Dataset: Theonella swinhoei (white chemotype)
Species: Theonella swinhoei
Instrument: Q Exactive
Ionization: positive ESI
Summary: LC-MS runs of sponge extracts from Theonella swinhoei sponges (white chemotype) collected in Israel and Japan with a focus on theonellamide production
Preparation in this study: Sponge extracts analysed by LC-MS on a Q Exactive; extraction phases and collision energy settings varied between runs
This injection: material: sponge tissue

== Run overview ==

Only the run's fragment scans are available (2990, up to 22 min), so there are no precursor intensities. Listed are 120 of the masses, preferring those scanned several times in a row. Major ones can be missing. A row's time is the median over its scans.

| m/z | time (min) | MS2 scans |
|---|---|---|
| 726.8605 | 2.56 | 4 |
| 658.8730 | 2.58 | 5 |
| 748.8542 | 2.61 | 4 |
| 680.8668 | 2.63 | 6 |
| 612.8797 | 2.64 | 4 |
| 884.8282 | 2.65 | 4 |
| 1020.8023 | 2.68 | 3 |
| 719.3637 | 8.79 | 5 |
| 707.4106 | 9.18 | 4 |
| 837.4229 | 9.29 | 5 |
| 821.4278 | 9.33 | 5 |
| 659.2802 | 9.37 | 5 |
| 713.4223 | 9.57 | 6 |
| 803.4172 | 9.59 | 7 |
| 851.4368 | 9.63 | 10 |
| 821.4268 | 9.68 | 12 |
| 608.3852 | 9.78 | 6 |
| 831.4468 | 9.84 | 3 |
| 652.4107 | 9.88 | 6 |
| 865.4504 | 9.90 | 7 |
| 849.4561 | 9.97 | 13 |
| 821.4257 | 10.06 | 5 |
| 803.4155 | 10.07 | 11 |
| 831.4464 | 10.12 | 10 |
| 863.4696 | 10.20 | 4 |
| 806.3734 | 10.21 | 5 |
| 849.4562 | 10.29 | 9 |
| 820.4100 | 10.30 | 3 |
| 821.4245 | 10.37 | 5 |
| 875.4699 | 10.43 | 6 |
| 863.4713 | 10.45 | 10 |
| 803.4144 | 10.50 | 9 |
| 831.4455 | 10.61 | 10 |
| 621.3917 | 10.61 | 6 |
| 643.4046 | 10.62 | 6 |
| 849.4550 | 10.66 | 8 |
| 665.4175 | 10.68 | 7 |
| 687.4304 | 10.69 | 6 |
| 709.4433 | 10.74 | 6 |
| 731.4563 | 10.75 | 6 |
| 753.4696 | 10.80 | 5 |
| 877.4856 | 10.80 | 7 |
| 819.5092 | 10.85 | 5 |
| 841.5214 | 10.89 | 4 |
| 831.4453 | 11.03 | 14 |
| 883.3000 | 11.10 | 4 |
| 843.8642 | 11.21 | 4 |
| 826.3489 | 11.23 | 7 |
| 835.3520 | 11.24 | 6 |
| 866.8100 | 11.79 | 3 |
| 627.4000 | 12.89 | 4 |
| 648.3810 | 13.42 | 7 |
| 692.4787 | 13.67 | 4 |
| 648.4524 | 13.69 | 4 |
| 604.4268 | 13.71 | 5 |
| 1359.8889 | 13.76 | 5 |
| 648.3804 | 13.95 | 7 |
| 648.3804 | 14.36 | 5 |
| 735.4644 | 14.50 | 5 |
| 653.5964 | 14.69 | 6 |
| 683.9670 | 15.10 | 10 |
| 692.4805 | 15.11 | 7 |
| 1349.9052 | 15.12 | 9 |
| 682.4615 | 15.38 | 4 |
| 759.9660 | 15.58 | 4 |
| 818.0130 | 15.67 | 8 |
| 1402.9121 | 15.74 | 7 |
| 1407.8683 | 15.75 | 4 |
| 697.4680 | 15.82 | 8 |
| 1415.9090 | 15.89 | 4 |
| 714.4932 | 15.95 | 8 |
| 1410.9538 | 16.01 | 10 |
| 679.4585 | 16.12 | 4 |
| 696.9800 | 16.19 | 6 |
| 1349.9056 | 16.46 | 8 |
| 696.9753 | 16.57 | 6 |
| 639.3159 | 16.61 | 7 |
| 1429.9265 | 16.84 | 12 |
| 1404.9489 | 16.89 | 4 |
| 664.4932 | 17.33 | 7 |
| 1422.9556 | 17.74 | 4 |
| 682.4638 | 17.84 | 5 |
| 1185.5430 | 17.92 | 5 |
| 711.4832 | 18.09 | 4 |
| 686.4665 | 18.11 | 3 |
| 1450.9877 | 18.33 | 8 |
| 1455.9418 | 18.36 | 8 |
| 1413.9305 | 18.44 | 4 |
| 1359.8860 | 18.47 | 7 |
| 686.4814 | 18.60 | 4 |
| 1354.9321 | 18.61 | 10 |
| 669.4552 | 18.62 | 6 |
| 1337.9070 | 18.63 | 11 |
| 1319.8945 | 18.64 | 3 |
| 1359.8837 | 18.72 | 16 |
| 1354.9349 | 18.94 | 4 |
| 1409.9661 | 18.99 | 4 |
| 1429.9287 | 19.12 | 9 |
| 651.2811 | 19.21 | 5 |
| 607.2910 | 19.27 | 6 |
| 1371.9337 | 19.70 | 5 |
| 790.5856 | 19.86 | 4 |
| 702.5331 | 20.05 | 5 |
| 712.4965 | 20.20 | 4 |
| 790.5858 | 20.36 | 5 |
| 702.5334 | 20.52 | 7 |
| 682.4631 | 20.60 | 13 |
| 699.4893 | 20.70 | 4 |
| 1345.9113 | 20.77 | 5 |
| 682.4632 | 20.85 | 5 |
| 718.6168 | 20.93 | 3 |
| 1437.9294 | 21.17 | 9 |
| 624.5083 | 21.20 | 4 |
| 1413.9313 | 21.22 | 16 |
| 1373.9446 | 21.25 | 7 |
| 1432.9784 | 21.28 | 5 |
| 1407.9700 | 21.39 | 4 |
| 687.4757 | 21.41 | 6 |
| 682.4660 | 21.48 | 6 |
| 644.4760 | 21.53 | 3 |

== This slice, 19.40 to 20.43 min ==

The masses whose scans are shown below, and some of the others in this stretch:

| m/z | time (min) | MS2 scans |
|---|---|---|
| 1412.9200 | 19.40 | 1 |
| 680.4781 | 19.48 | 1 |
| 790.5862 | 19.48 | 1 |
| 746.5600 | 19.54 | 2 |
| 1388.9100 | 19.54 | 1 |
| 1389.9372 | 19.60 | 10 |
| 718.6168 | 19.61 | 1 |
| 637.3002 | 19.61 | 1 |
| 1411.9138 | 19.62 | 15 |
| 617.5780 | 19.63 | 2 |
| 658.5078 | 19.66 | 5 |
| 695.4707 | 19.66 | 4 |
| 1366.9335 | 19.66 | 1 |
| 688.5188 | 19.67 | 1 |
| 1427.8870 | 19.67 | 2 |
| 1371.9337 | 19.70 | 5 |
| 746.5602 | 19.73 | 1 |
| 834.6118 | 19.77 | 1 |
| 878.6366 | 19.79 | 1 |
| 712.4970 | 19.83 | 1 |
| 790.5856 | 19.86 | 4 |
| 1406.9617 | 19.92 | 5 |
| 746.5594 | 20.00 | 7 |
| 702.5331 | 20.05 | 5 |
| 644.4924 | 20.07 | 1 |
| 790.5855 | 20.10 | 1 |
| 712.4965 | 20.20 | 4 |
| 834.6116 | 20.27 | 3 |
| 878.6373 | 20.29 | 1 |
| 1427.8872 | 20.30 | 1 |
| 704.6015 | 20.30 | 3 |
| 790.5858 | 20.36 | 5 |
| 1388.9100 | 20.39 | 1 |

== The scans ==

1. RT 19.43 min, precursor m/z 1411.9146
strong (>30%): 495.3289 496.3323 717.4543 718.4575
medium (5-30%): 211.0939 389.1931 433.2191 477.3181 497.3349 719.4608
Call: Best ion formula, uncertain: C78H132NaO20+. Confidence 0.78.
Fragment ions: 495.3289: C35H43O2+ | 477.3181: C35H41O+ | 433.2191: C31H29O2+ | 389.1931: C29H25O+ | 211.0939: C9H16NaO4+

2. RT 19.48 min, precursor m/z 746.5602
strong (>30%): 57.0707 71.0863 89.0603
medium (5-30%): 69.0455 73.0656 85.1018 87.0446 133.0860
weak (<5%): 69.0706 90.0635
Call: Likely formula C37H76O13 ([M+NH4]+, ion C37H80NO13+). Confidence 0.96. Class: Organooxygen compounds.
Fragment ions: 133.0860: C6H13O3+ | 89.0603: C4H9O2+ | 87.0446: C4H7O2+ | 85.1018: C6H13+ | 73.0656: C4H9O+ | 71.0863: C5H11+ | 57.0707: C4H9+

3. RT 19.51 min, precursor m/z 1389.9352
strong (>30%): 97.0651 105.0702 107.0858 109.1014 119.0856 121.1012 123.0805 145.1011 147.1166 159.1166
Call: Tentatively COC1CC(C)OC(CCC(C)C(O)C(C)C2OC(=O)C=CC(C)=CCC(O)CC3C=CCC(CC(OC)C(C)C(O)CC(O)C(C)C(C(C)C(O)C(C)CCC4CC(OC)CC(C)O4)OC(=O)C=CC(C)=CCC(O)CC4C=CC(CO4)CC(OC)C(C)C(O)CC(O)C2C)O3)C1 or a related isomer (C78H132O20, [M+H]+). Confidence 0.51.
Fragment ions: 159.1166: C12H15+ | 147.1166: C11H15+ | 145.1011: C11H13+ | 123.0805: C8H11O+ | 121.1012: C9H13+ | 119.0856: C9H11+ | 109.1014: C8H13+ | 107.0858: C8H11+ | 105.0702: C8H9+ | 97.0651: C6H9O+

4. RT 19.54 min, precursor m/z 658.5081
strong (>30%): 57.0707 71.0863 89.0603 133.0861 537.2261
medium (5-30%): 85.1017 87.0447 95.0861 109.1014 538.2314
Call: Tentatively C13-Alcohol-10-ethoxylate, CCCCCCCCCCCCCOCCOCCOCCOCCOCCOCCOCCOCCOCCOCCO or a related isomer (C33H68O11, [M+NH4]+). Confidence 0.52. Class: Organooxygen compounds.
Chance of each structure for C33H68O11 [M+NH4]+: C13-Alcohol-10-ethoxylate, CCCCCCCCCCCCCOCCOCCOCCOCCOCCOCCOCCOCCOCCOCCO 0.18 | CCCCCCCCCCOCC(C)OCC(C)OCC(C)OCCOCCOCCOCCOCCOCCOCCO 0.04 | CCCCCCCCCCCCOCC(C)OCCOCCOCCOCCOCCOCCOCCOCCOCCO (in silico) 0.03 | CCCCCCCCCCCOCC(C)OCC(C)OCCOCCOCCOCCOCCOCCOCCOCCO (in silico) 0.03 | none of these 0.72
Fragment ions: 133.0861: C6H13O3+ | 109.1014: C8H13+ | 95.0861: C7H11+ | 89.0603: C4H9O2+ | 87.0447: C4H7O2+ | 85.1017: C6H13+ | 71.0863: C5H11+ | 57.0707: C4H9+

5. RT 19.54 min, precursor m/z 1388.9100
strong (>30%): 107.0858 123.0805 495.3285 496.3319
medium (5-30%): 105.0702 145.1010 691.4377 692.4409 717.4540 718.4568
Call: By mass alone: 107.0858 C8H11+, 105.0702 C8H9+. Formula: undetermined. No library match.

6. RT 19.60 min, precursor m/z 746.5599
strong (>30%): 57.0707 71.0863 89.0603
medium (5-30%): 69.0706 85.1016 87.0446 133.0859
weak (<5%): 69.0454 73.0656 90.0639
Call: Likely formula C37H76O13 ([M+NH4]+, ion C37H80NO13+). Confidence 0.97. Class: Organooxygen compounds.
Fragment ions: 133.0859: C6H13O3+ | 89.0603: C4H9O2+ | 87.0446: C4H7O2+ | 85.1016: C6H13+ | 73.0656: C4H9O+ | 71.0863: C5H11+ | 69.0706: C5H9+ | 57.0707: C4H9+

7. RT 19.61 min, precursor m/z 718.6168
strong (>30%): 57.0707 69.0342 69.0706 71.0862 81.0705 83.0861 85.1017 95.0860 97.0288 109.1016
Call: Best ion formula, uncertain: C41H84NO8+. Confidence 0.79.
Fragment ions: 109.1016: C8H13+ | 97.0288: C5H5O2+ | 95.0860: C7H11+ | 85.1017: C6H13+ | 83.0861: C6H11+ | 81.0705: C6H9+ | 71.0862: C5H11+ | 69.0706: C5H9+ | 69.0342: C4H5O+ | 57.0707: C4H9+

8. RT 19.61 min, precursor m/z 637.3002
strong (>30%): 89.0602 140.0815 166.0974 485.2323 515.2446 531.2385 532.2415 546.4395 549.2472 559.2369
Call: By mass alone: 166.0974 C8H12N3O+, 89.0602 C4H9O2+. Commonly read as 89.0602 (polyethylene glycol unit), though other structures fit. Formula: undetermined. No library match.

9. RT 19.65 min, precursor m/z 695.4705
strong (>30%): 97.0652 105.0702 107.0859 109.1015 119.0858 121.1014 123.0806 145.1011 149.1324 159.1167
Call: By mass alone: 149.1324 C11H17+, 145.1011 C11H13+, 121.1014 C9H13+, 119.0858 C9H11+, 109.1015 C8H13+, 107.0859 C8H11+, 105.0702 C8H9+, 97.0652 C6H9O+. Formula: undetermined. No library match.

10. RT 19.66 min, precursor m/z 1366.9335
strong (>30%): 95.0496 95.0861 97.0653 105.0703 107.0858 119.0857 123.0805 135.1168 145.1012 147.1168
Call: By mass alone: 147.1168 C11H15+, 145.1012 C11H13+, 135.1168 C10H15+, 119.0857 C9H11+, 107.0858 C8H11+, 105.0703 C8H9+, 97.0653 C6H9O+, 95.0861 C7H11+, 95.0496 C6H7O+. Formula: undetermined. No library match.

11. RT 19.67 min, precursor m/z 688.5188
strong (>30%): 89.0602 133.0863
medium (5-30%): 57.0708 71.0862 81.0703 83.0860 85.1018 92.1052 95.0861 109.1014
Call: Best ion formula, uncertain: C34H74NO12+. Confidence 0.57.
Chance of each structure for C34H70O12 [M+NH4]+: CCCCCCCCCCCCOCCOCCOCCOCCOCCOCCOCCOCCOCCOCCOCCO 0.10 | none of these 0.90
Fragment ions: 133.0863: C6H13O3+ | 109.1014: C8H13+ | 95.0861: C7H11+ | 89.0602: C4H9O2+ | 85.1018: C6H13+ | 83.0860: C6H11+ | 81.0703: C6H9+ | 71.0862: C5H11+ | 57.0708: C4H9+

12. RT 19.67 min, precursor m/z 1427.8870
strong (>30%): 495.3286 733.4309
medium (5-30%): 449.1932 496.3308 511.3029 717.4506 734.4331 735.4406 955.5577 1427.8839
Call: Best ion formula, uncertain: C78H132KO20+. This ion alone may not settle the call.

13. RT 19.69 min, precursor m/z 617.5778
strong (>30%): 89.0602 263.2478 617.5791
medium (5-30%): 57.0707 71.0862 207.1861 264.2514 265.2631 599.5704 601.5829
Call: Neutral losses: H2O to 599.5704. By mass alone: 89.0602 C4H9O2+, 71.0862 C5H11+, 57.0707 C4H9+. Commonly read as 89.0602 (polyethylene glycol unit), though other structures fit. Formula: undetermined. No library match.

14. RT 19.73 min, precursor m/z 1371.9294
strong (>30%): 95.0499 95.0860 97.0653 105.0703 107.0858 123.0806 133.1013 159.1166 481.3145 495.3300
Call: Best ion formula, uncertain: C78H131O19+. This ion alone may not settle the call. Confidence 0.81.
Fragment ions: 159.1166: C12H15+ | 133.1013: C10H13+ | 123.0806: C8H11O+ | 107.0858: C8H11+ | 105.0703: C8H9+ | 97.0653: C6H9O+ | 95.0860: C7H11+ | 95.0499: C6H7O+

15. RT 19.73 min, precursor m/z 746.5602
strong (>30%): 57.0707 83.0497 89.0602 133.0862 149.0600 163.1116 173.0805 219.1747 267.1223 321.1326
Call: Likely formula C37H76O13 ([M+NH4]+, ion C37H80NO13+). A better scan would help confirm this. Confidence 0.79.
Chance of each structure for C37H76O13 [M+NH4]+: CCCCCCCCCCCCCOCCOCCOCCOCCOCCOCCOCCOCCOCCOCCOCCOCCO 0.29 | CC(C)CCCCCCCCCCOCCOCCOCCOCCOCCOCCOCCOCCOCCOCCOCCOCCO 0.04 | none of these 0.67
Fragment ions: 219.1747: C15H23O+ | 163.1116: C11H15O+ | 149.0600: C9H9O2+ | 133.0862: C6H13O3+ | 89.0602: C4H9O2+ | 83.0497: C5H7O+ | 57.0707: C4H9+

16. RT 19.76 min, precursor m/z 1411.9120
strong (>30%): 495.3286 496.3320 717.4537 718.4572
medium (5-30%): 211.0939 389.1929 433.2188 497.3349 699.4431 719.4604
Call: Best ion formula, uncertain: C78H132NaO20+. Confidence 0.78.
Fragment ions: 495.3286: C35H43O2+ | 433.2188: C31H29O2+ | 389.1929: C29H25O+ | 211.0939: C9H16NaO4+

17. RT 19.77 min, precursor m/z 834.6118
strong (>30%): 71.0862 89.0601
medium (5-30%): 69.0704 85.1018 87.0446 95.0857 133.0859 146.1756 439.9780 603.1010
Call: Likely formula C41H84O15 ([M+NH4]+, ion C41H88NO15+). Confidence 0.79. Class: Organooxygen compounds.
Chance of each structure for C41H84O15 [M+NH4]+: CCCCCCCCCCCCCOCCOCCOCCOCCOCCOCCOCCOCCOCCOCCOCCOCCOCCOCCO 0.28 | CC(C)CCCCCCCCCCOCCOCCOCCOCCOCCOCCOCCOCCOCCOCCOCCOCCOCCOCCO 0.06 | none of these 0.66
Fragment ions: 133.0859: C6H13O3+ | 95.0857: C7H11+ | 89.0601: C4H9O2+ | 87.0446: C4H7O2+ | 85.1018: C6H13+ | 71.0862: C5H11+ | 69.0704: C5H9+

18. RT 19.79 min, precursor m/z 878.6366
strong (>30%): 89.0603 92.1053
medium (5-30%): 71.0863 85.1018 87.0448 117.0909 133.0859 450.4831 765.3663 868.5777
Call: Tentatively CCCCCCCCCCCCCOCCOCCOCCOCCOCCOCCOCCOCCOCCOCCOCCOCCOCCOCCOCCO or a related isomer (C43H88O16, [M+NH4]+). Confidence 0.50.
Chance of each structure for C43H88O16 [M+NH4]+: CCCCCCCCCCCCCOCCOCCOCCOCCOCCOCCOCCOCCOCCOCCOCCOCCOCCOCCOCCO 0.27 | CC(C)CCCCCCCCCCOCCOCCOCCOCCOCCOCCOCCOCCOCCOCCOCCOCCOCCOCCOCCO 0.07 | none of these 0.66
Fragment ions: 133.0859: C6H13O3+ | 117.0909: C6H13O2+ | 89.0603: C4H9O2+ | 87.0448: C4H7O2+ | 85.1018: C6H13+ | 71.0863: C5H11+

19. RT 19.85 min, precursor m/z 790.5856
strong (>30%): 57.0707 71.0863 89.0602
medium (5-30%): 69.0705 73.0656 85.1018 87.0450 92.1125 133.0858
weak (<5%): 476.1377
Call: Likely formula C39H80O14 ([M+NH4]+, ion C39H84NO14+). Confidence 0.87. Class: Organooxygen compounds.
Chance of each structure for C39H80O14 [M+NH4]+: CCCCCCCCCCCCCOCCOCCOCCOCCOCCOCCOCCOCCOCCOCCOCCOCCOCCO 0.26 | CC(C)CCCCCCCCCCOCCOCCOCCOCCOCCOCCOCCOCCOCCOCCOCCOCCOCCO 0.05 | none of these 0.69
Fragment ions: 133.0858: C6H13O3+ | 89.0602: C4H9O2+ | 87.0450: C4H7O2+ | 85.1018: C6H13+ | 73.0656: C4H9O+ | 71.0863: C5H11+ | 69.0705: C5H9+ | 57.0707: C4H9+

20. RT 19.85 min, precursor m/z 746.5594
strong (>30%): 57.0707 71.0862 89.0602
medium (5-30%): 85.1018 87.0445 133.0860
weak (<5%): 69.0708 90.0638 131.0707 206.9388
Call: Likely formula C37H76O13 ([M+NH4]+, ion C37H80NO13+). Confidence 0.96. Class: Organooxygen compounds.
Fragment ions: 133.0860: C6H13O3+ | 89.0602: C4H9O2+ | 87.0445: C4H7O2+ | 85.1018: C6H13+ | 71.0862: C5H11+ | 69.0708: C5H9+ | 57.0707: C4H9+

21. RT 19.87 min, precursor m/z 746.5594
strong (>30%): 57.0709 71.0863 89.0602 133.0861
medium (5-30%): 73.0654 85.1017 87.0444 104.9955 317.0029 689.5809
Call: Likely formula C37H76O13 ([M+NH4]+, ion C37H80NO13+). Confidence 0.94. Class: Organooxygen compounds.
Fragment ions: 133.0861: C6H13O3+ | 89.0602: C4H9O2+ | 87.0444: C4H7O2+ | 85.1017: C6H13+ | 73.0654: C4H9O+ | 71.0863: C5H11+ | 57.0709: C4H9+

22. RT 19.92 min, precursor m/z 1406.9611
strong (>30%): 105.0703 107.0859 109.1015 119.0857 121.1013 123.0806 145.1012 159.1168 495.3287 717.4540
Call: Tentatively COC1CC(C)OC(CCC(C)C2OC(=O)C=CC(C)=CCC(O)CC3C=CCC(CC(OC)C(C)C(O)CC(O)C(C)C(O)C(C)C(C(C)CCC4CC(OC)CC(C)O4)OC(=O)C=CC(C)=CCC(O)CC4C=CCC(CC(OC)C(C)C(O)CC(O)C(C)C(O)C2C)O4)O3)C1 or a related isomer (C78H132O20, [M+NH4]+). Confidence 0.51.
Fragment ions: 495.3287: C35H43O2+ | 159.1168: C12H15+ | 145.1012: C11H13+ | 123.0806: C8H11O+ | 121.1013: C9H13+ | 119.0857: C9H11+ | 109.1015: C8H13+ | 107.0859: C8H11+ | 105.0703: C8H9+

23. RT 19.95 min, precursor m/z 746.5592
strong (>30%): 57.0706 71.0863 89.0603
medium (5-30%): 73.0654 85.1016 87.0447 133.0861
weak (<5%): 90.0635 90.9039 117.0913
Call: Likely formula C37H76O13 ([M+NH4]+, ion C37H80NO13+). Confidence 0.96. Class: Organooxygen compounds.
Fragment ions: 133.0861: C6H13O3+ | 117.0913: C6H13O2+ | 89.0603: C4H9O2+ | 87.0447: C4H7O2+ | 85.1016: C6H13+ | 73.0654: C4H9O+ | 71.0863: C5H11+ | 57.0706: C4H9+

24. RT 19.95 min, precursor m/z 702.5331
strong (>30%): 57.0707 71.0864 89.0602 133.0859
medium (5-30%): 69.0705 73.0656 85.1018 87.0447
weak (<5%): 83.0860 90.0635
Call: Likely formula C35H72O12 ([M+NH4]+, ion C35H76NO12+). Confidence 0.95. Class: Organooxygen compounds.
Fragment ions: 133.0859: C6H13O3+ | 89.0602: C4H9O2+ | 87.0447: C4H7O2+ | 85.1018: C6H13+ | 73.0656: C4H9O+ | 71.0864: C5H11+ | 69.0705: C5H9+ | 57.0707: C4H9+

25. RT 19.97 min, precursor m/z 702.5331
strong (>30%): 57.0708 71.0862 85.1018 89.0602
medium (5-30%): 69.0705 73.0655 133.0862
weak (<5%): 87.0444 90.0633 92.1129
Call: Likely formula C35H72O12 ([M+NH4]+, ion C35H76NO12+). Confidence 0.93. Class: Organooxygen compounds.
Fragment ions: 133.0862: C6H13O3+ | 89.0602: C4H9O2+ | 87.0444: C4H7O2+ | 85.1018: C6H13+ | 73.0655: C4H9O+ | 71.0862: C5H11+ | 69.0705: C5H9+ | 57.0708: C4H9+

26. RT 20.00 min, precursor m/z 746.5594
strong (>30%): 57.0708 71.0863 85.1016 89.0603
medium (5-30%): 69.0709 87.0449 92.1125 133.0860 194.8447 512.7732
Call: Likely formula C37H76O13 ([M+NH4]+, ion C37H80NO13+). Confidence 0.94. Class: Organooxygen compounds.
Fragment ions: 133.0860: C6H13O3+ | 89.0603: C4H9O2+ | 87.0449: C4H7O2+ | 85.1016: C6H13+ | 71.0863: C5H11+ | 69.0709: C5H9+ | 57.0708: C4H9+

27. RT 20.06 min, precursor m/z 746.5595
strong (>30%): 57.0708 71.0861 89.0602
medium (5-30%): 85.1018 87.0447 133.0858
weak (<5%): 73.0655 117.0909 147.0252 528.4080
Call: Likely formula C37H76O13 ([M+NH4]+, ion C37H80NO13+). Confidence 0.96.
Fragment ions: 133.0858: C6H13O3+ | 89.0602: C4H9O2+ | 87.0447: C4H7O2+ | 85.1018: C6H13+ | 73.0655: C4H9O+ | 71.0861: C5H11+ | 57.0708: C4H9+

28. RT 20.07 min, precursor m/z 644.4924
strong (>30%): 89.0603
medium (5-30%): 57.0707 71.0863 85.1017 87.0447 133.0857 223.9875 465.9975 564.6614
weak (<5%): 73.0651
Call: Tentatively CCCCCCCCCCCCOCCOCCOCCOCCOCCOCCOCCOCCOCCOCCO or a related isomer (C32H66O11, [M+NH4]+). Confidence 0.52.
Fragment ions: 133.0857: C6H13O3+ | 89.0603: C4H9O2+ | 87.0447: C4H7O2+ | 85.1017: C6H13+ | 73.0651: C4H9O+ | 71.0863: C5H11+ | 57.0707: C4H9+

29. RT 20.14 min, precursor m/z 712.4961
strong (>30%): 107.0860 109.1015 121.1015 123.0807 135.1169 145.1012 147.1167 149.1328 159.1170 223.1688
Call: Best ion formula, uncertain: C39H70NO10+. A better scan would help confirm this. Confidence 0.61.
Fragment ions: 159.1170: C12H15+ | 149.1328: C11H17+ | 147.1167: C11H15+ | 145.1012: C11H13+ | 135.1169: C10H15+ | 123.0807: C8H11O+ | 121.1015: C9H13+ | 109.1015: C8H13+ | 107.0860: C8H11+

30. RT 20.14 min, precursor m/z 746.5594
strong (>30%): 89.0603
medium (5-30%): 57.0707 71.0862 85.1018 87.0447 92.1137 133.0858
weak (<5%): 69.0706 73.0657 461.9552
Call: Likely formula C37H76O13 ([M+NH4]+, ion C37H80NO13+). Confidence 0.96.
Fragment ions: 133.0858: C6H13O3+ | 89.0603: C4H9O2+ | 87.0447: C4H7O2+ | 85.1018: C6H13+ | 73.0657: C4H9O+ | 71.0862: C5H11+ | 57.0707: C4H9+

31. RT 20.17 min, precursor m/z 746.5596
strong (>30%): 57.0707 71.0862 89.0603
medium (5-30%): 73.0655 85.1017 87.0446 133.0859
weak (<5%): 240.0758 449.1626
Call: Likely formula C37H76O13 ([M+NH4]+, ion C37H80NO13+). Confidence 0.96. Class: Organooxygen compounds.
Fragment ions: 133.0859: C6H13O3+ | 89.0603: C4H9O2+ | 87.0446: C4H7O2+ | 85.1017: C6H13+ | 73.0655: C4H9O+ | 71.0862: C5H11+ | 57.0707: C4H9+

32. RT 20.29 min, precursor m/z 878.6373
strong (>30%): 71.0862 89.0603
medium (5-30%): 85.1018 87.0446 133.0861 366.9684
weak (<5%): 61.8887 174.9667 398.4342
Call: Tentatively CCCCCCCCCCCCCOCCOCCOCCOCCOCCOCCOCCOCCOCCOCCOCCOCCOCCOCCOCCO or a related isomer (C43H88O16, [M+NH4]+). Confidence 0.51.
Chance of each structure for C43H88O16 [M+NH4]+: CCCCCCCCCCCCCOCCOCCOCCOCCOCCOCCOCCOCCOCCOCCOCCOCCOCCOCCOCCO 0.28 | CC(C)CCCCCCCCCCOCCOCCOCCOCCOCCOCCOCCOCCOCCOCCOCCOCCOCCOCCOCCO 0.07 | none of these 0.65
Fragment ions: 133.0861: C6H13O3+ | 89.0603: C4H9O2+ | 87.0446: C4H7O2+ | 85.1018: C6H13+ | 71.0862: C5H11+

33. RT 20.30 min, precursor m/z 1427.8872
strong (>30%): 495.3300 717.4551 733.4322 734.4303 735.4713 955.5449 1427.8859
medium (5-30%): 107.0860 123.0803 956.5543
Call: Best ion formula, uncertain: C78H132KO20+. This ion alone may not settle the call.

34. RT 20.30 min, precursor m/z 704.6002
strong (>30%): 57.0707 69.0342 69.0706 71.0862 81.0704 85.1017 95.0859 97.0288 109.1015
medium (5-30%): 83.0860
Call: Likely formula C40H78O8 ([M+NH4]+, ion C40H82NO8+). Confidence 0.80.
Fragment ions: 109.1015: C8H13+ | 97.0288: C5H5O2+ | 95.0859: C7H11+ | 85.1017: C6H13+ | 83.0860: C6H11+ | 81.0704: C6H9+ | 71.0862: C5H11+ | 69.0706: C5H9+ | 69.0342: C4H5O+ | 57.0707: C4H9+

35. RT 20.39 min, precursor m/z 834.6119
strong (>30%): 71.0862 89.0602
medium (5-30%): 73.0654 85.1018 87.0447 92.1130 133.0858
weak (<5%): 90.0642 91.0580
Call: Likely formula C41H84O15 ([M+NH4]+, ion C41H88NO15+). Confidence 0.79. Class: Organooxygen compounds.
Chance of each structure for C41H84O15 [M+NH4]+: CCCCCCCCCCCCCOCCOCCOCCOCCOCCOCCOCCOCCOCCOCCOCCOCCOCCOCCO 0.28 | CC(C)CCCCCCCCCCOCCOCCOCCOCCOCCOCCOCCOCCOCCOCCOCCOCCOCCOCCO 0.06 | none of these 0.66
Fragment ions: 133.0858: C6H13O3+ | 89.0602: C4H9O2+ | 87.0447: C4H7O2+ | 85.1018: C6H13+ | 73.0654: C4H9O+ | 71.0862: C5H11+

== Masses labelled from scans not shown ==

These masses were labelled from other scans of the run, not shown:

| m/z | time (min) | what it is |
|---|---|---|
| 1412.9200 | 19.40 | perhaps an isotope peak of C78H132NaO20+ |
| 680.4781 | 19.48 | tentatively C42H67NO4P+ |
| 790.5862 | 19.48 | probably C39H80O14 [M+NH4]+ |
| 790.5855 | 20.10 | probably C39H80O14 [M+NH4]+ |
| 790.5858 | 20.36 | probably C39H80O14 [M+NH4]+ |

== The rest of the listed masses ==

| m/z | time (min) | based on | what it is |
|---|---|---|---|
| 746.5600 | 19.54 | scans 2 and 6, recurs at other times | probably C37H76O13 [M+NH4]+ (perhaps background, or a peak's tail) |
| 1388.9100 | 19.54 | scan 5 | unassigned |
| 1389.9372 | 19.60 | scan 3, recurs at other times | tentatively COC1CC(C)OC(CCC(C)C(O)C(C)C2OC(=O)C=CC(C)=CCC(O)CC3C=CCC(CC(OC)C(C)C(O)CC(O)C(C)C(C(C)C(O)C(C)CCC4CC(OC)CC(C)O4)OC(=O)C=CC(C)=CCC(O)CC4C=CC(CO4)CC(OC)C(C)C(O)CC(O)C2C)O3)C1 or an isomer, C78H132O20 [M+H]+ (perhaps background, or a peak's tail) |
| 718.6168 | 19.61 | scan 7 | tentatively C41H84NO8+ |
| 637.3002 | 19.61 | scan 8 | unassigned |
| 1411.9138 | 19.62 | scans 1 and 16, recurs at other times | tentatively C78H132NaO20+ (perhaps background, or a peak's tail) |
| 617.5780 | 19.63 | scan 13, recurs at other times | unassigned (perhaps background, or a peak's tail) |
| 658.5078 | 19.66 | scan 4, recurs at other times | tentatively C13-Alcohol-10-ethoxylate or an isomer, C33H68O11 [M+NH4]+, usually a lab contaminant (perhaps background, or a peak's tail) |
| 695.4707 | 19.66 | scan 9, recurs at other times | unassigned (perhaps background, or a peak's tail) |
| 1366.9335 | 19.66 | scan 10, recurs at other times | unassigned (perhaps background, or a peak's tail) |
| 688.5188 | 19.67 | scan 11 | tentatively C34H74NO12+ |
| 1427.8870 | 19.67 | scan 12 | tentatively C78H132KO20+ |
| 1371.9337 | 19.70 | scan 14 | tentatively C78H131O19+ |
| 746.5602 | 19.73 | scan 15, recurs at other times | probably C37H76O13 [M+NH4]+ (perhaps background, or a peak's tail) |
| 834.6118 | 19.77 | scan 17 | probably C41H84O15 [M+NH4]+ |
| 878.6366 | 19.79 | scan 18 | tentatively CCCCCCCCCCCCCOCCOCCOCCOCCOCCOCCOCCOCCOCCOCCOCCOCCOCCOCCOCCO or an isomer, C43H88O16 [M+NH4]+, usually a lab contaminant |
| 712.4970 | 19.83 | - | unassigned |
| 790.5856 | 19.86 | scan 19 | probably C39H80O14 [M+NH4]+ |
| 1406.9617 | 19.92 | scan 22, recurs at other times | tentatively COC1CC(C)OC(CCC(C)C2OC(=O)C=CC(C)=CCC(O)CC3C=CCC(CC(OC)C(C)C(O)CC(O)C(C)C(O)C(C)C(C(C)CCC4CC(OC)CC(C)O4)OC(=O)C=CC(C)=CCC(O)CC4C=CCC(CC(OC)C(C)C(O)CC(O)C(C)C(O)C2C)O4)O3)C1 or an isomer, C78H132O20 [M+NH4]+ (perhaps background, or a peak's tail) |
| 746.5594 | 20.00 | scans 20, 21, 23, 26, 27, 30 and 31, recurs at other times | probably C37H76O13 [M+NH4]+ (perhaps background, or a peak's tail) |
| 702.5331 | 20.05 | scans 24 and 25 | probably C35H72O12 [M+NH4]+ |
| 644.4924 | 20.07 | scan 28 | tentatively CCCCCCCCCCCCOCCOCCOCCOCCOCCOCCOCCOCCOCCOCCO or an isomer, C32H66O11 [M+NH4]+, usually a lab contaminant |
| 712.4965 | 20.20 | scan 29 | tentatively C39H70NO10+ |
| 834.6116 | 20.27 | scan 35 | probably C41H84O15 [M+NH4]+ |
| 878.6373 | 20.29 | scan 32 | tentatively CCCCCCCCCCCCCOCCOCCOCCOCCOCCOCCOCCOCCOCCOCCOCCOCCOCCOCCOCCO or an isomer, C43H88O16 [M+NH4]+, usually a lab contaminant |
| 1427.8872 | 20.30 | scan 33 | tentatively C78H132KO20+ |
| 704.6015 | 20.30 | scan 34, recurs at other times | probably C40H78O8 [M+NH4]+ (perhaps background, or a peak's tail) |
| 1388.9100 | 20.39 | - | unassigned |